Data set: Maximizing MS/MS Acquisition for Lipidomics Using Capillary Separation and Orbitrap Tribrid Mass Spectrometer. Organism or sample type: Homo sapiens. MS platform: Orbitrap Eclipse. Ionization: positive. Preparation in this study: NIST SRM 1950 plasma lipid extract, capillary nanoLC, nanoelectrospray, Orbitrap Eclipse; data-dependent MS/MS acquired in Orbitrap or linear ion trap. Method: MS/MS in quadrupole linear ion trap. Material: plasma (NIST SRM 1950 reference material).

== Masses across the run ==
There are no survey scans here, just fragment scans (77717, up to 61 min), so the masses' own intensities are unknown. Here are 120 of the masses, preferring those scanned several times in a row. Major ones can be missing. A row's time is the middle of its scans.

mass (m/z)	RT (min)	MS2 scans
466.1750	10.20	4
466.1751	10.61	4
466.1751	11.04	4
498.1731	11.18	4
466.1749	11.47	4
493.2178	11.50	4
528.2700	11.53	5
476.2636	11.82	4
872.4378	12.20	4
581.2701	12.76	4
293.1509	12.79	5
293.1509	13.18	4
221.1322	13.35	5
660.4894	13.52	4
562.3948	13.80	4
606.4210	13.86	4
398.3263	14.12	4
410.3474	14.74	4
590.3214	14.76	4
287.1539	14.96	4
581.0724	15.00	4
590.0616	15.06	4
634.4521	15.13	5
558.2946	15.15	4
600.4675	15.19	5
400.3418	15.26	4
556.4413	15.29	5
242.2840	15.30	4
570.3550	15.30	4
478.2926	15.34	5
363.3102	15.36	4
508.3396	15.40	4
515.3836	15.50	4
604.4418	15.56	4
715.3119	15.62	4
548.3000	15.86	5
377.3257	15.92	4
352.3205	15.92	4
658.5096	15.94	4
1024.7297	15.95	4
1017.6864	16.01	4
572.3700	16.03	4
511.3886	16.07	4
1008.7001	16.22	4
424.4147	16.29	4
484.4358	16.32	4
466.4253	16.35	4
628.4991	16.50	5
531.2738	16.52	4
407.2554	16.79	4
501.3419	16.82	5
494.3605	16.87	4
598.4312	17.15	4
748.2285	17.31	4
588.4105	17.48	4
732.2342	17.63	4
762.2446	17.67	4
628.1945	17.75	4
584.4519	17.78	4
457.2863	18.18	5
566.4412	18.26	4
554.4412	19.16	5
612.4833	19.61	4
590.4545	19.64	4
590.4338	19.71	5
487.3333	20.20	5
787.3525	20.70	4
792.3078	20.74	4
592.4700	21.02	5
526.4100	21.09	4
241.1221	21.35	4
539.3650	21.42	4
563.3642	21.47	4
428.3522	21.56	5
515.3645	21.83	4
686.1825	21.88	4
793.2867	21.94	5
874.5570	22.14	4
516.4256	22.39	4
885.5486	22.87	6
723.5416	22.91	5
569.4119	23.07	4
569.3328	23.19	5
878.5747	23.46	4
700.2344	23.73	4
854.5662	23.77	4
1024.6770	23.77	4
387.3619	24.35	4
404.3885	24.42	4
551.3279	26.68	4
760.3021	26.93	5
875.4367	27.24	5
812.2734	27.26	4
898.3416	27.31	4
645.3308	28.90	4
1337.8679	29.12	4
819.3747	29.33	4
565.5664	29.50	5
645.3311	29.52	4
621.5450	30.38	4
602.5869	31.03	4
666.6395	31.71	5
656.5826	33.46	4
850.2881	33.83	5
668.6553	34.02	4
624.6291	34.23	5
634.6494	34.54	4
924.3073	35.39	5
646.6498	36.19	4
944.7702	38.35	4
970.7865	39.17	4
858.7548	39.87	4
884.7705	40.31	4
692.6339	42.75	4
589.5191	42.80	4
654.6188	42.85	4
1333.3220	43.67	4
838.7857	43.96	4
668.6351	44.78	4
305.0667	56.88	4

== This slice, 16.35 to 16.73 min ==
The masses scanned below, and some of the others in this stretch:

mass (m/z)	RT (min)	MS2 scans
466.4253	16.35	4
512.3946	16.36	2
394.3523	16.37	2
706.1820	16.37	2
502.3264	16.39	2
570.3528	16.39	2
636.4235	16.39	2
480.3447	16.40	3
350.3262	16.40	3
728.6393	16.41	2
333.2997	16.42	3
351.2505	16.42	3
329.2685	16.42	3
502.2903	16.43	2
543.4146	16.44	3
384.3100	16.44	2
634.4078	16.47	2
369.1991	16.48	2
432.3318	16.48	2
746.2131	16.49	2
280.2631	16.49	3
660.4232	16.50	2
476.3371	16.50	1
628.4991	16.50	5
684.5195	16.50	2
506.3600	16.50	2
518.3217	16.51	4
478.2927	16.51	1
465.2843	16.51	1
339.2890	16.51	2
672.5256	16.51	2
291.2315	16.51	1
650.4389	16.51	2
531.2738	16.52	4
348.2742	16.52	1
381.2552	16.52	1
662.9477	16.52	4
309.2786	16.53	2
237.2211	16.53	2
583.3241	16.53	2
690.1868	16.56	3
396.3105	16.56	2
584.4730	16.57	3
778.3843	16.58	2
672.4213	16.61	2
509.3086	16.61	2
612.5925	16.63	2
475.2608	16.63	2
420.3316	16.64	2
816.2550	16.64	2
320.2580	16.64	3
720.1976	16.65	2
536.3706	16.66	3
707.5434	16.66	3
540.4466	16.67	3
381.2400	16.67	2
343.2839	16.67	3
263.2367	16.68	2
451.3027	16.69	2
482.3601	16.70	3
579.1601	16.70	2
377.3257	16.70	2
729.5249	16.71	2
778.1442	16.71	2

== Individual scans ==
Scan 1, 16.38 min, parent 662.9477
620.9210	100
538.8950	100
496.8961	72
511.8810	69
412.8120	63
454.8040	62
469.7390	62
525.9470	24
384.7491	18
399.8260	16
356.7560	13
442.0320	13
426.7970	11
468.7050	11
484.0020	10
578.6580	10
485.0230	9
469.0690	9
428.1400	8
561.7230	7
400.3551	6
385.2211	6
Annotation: Likely inorganic or metal-containing ion. Estimated probability 0.65.

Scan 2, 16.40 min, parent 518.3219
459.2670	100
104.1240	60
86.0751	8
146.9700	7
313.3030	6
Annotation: Ion formula C24H50NNaO7P+; adduct and structure open. This scan alone may not settle the call. Much of the strong signal is not assigned to this ion.

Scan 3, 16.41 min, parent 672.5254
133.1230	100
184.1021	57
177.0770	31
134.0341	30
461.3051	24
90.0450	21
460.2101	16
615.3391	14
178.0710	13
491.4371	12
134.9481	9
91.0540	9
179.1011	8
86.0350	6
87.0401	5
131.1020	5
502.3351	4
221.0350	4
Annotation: No confident formula. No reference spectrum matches.

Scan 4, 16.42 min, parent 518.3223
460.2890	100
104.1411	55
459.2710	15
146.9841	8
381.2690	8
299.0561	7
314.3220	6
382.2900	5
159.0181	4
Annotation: Ion formula probably C24H50NNaO7P+.

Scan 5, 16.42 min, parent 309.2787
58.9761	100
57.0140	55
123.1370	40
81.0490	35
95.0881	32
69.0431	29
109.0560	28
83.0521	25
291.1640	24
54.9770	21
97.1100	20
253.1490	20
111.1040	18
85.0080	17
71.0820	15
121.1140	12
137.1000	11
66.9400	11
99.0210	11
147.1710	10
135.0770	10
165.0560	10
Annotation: Ion formula probably C20H37O2+. Much of the strong signal is not assigned to this ion.

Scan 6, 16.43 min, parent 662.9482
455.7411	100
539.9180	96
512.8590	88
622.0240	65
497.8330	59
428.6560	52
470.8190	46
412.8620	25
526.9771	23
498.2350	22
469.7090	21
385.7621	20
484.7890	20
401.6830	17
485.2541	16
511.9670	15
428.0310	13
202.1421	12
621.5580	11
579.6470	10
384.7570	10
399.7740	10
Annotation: Likely inorganic or metal-containing ion. Estimated probability 0.65.

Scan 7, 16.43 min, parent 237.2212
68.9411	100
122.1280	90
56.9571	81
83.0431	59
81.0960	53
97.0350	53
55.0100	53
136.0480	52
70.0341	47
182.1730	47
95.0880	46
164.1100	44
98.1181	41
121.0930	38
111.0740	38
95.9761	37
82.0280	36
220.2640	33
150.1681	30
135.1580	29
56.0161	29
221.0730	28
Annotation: Ion formula probably C16H29O+. Much of the strong signal is not assigned to this ion.

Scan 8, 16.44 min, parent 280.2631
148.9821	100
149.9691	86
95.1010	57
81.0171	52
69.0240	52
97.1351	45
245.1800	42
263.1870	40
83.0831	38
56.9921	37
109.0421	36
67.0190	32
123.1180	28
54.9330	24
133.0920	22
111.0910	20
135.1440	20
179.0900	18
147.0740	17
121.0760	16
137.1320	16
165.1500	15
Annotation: Ion formula probably C18H34NO+. Much of the strong signal is not assigned to this ion.

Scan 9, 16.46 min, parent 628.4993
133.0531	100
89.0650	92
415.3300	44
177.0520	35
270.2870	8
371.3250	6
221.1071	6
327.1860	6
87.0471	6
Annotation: Ion formula probably C32H70NO10+. This scan alone may not settle the call.

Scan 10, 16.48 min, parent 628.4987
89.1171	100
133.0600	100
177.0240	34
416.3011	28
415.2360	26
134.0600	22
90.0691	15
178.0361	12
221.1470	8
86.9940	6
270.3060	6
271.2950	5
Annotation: Ion formula probably C32H70NO10+. This scan alone may not settle the call. Much of the strong signal is not assigned to this ion.

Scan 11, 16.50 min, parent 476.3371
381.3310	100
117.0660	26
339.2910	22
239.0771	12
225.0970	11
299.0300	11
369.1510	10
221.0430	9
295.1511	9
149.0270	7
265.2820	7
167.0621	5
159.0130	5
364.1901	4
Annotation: Ion formula probably C28H46NO5+. Much of the strong signal is not assigned to this ion.

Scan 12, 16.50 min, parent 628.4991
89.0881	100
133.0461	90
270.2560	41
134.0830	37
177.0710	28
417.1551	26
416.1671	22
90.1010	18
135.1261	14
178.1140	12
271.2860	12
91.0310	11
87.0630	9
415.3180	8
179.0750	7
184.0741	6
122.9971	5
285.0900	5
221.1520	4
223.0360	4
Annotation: Ion formula C32H70NO10+; adduct and structure open. This scan alone may not settle the call. Much of the strong signal is not assigned to this ion.

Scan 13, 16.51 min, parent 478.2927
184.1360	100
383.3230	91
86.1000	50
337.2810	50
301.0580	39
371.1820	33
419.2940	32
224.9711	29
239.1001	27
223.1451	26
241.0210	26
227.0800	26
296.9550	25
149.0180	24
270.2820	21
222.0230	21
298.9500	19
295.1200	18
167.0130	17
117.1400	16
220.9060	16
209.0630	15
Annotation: Ion formula probably C23H45NO7P+.

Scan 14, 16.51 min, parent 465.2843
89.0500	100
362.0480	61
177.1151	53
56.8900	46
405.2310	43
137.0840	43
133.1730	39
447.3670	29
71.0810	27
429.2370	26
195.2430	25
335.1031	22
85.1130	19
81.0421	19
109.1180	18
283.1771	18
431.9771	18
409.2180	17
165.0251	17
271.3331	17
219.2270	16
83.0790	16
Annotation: Ion formula probably C26H41O7+. This scan alone may not settle the call.

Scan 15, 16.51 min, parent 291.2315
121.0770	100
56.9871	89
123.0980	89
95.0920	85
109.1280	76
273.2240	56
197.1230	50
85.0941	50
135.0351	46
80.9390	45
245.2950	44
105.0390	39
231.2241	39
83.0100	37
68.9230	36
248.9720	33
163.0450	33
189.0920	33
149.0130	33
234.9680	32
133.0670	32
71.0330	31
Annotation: Ion formula probably C19H31O2+. Much of the strong signal is not assigned to this ion.

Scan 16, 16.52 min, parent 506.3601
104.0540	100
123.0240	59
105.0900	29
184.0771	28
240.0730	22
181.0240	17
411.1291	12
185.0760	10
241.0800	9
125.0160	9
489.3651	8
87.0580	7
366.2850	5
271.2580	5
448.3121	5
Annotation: Ion formula C26H53NO6P+; adduct and structure open. This scan alone may not settle the call. Much of the strong signal is not assigned to this ion.

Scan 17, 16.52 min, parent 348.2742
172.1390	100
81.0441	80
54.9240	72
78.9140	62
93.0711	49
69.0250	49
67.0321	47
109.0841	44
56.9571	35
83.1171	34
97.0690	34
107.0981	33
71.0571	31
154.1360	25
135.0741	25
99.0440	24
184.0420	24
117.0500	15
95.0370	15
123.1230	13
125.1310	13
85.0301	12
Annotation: No confident formula. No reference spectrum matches.

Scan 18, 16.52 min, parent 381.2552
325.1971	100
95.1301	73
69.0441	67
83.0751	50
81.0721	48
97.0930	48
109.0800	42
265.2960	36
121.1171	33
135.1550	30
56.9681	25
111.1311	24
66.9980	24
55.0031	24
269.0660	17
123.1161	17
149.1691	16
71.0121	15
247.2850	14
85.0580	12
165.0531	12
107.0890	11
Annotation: No confident formula. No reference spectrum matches.

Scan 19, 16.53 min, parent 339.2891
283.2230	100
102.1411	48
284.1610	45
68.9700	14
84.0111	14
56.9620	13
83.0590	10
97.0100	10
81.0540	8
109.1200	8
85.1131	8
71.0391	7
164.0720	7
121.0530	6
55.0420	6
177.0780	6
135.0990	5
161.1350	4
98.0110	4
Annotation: Ion formula probably C21H39O3+. This scan alone may not settle the call. Much of the strong signal is not assigned to this ion.

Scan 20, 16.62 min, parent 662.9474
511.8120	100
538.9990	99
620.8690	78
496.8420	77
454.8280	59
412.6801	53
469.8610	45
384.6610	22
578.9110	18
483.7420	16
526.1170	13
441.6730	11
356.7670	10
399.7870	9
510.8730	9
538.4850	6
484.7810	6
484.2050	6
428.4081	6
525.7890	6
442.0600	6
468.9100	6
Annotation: Likely inorganic or metal-containing ion. Estimated probability 0.65.

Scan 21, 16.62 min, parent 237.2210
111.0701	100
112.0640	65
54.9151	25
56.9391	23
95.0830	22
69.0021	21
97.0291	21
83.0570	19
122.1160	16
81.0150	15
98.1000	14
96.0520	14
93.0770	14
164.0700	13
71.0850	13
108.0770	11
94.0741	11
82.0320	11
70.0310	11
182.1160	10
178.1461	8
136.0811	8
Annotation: Ion formula C16H29O+; adduct and structure open. This scan alone may not settle the call. Much of the strong signal is not assigned to this ion.

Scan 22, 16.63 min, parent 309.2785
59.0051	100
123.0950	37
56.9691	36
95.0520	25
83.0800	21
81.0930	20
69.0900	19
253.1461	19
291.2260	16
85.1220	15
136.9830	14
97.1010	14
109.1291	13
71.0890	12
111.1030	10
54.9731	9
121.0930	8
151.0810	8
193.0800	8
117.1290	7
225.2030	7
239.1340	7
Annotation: No confident formula. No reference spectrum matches.

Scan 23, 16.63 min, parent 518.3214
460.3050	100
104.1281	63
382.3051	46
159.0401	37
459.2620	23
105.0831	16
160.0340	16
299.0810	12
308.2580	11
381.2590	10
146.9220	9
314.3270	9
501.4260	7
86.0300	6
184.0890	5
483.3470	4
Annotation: Ion formula probably C24H50NNaO7P+. This scan alone may not settle the call. Much of the strong signal is not assigned to this ion.

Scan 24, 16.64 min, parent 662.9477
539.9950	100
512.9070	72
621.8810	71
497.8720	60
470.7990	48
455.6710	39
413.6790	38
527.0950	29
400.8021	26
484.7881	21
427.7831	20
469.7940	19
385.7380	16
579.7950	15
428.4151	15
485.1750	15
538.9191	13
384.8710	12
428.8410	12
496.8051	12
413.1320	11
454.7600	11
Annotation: Likely inorganic or metal-containing ion. Estimated probability 0.65.

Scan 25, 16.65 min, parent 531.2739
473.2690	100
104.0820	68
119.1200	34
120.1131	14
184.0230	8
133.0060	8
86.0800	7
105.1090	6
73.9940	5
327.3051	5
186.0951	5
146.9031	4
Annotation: No confident formula. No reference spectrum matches.

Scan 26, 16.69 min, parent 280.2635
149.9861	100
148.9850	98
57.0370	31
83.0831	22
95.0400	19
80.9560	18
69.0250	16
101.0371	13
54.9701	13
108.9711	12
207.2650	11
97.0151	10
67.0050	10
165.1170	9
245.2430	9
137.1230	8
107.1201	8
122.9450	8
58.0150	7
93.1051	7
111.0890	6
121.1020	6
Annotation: Ion formula probably C18H34NO+. Much of the strong signal is not assigned to this ion.

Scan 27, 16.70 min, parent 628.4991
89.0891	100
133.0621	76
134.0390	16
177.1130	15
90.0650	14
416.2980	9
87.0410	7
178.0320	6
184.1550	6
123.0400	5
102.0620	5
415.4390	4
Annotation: Ion formula C32H70NO10+; adduct and structure open. This scan alone may not settle the call. Much of the strong signal is not assigned to this ion.

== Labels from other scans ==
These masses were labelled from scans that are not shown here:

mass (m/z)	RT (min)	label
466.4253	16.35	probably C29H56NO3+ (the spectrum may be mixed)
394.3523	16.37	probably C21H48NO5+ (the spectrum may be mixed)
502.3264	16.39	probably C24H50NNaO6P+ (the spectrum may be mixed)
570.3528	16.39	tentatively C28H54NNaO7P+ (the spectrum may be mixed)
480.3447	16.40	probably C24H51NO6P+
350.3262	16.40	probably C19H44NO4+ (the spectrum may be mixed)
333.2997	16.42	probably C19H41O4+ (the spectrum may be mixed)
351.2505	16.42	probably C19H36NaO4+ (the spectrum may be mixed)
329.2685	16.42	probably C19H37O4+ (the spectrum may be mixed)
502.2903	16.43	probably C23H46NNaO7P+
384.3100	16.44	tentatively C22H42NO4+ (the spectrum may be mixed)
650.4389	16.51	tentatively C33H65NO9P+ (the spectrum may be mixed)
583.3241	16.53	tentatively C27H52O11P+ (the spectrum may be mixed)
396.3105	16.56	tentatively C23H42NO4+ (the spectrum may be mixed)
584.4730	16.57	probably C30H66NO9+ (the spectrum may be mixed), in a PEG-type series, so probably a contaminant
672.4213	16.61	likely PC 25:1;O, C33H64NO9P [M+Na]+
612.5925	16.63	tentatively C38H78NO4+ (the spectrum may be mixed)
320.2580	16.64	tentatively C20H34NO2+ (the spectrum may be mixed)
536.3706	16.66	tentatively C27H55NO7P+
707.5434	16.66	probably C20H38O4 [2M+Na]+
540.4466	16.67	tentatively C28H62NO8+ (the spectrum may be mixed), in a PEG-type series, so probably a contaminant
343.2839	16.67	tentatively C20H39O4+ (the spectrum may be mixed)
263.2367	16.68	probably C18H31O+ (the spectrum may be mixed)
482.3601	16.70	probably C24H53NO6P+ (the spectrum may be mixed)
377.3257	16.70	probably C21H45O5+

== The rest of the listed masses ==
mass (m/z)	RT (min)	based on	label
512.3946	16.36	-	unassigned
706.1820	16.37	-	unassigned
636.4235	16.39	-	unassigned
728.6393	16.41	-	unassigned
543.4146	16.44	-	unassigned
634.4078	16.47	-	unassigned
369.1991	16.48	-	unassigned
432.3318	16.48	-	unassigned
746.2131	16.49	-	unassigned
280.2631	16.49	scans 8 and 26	tentatively C18H34NO+ (the spectrum may be mixed)
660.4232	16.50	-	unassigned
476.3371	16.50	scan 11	tentatively C28H46NO5+ (the spectrum may be mixed)
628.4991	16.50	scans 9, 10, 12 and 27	tentatively C32H70NO10+, in a PEG-type series, so probably a contaminant
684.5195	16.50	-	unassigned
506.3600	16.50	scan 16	probably C26H53NO6P+ (the spectrum may be mixed)
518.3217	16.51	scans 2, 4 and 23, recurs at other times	probably C24H50NNaO7P+ (the spectrum may be mixed) (perhaps background, or a peak's tail)
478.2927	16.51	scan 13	tentatively C23H45NO7P+
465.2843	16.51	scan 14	tentatively C26H41O7+
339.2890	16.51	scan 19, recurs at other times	tentatively C21H39O3+ (the spectrum may be mixed) (perhaps background, or a peak's tail)
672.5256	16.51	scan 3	unassigned
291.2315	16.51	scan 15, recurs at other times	tentatively C19H31O2+ (the spectrum may be mixed) (perhaps background, or a peak's tail)
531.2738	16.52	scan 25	unassigned
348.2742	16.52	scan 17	unassigned
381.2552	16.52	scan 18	unassigned
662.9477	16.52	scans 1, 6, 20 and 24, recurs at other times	probably an inorganic or metal-containing ion (perhaps background, or a peak's tail)
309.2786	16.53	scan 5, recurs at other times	tentatively C20H37O2+ (the spectrum may be mixed) (perhaps background, or a peak's tail)
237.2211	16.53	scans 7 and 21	tentatively C16H29O+ (the spectrum may be mixed)
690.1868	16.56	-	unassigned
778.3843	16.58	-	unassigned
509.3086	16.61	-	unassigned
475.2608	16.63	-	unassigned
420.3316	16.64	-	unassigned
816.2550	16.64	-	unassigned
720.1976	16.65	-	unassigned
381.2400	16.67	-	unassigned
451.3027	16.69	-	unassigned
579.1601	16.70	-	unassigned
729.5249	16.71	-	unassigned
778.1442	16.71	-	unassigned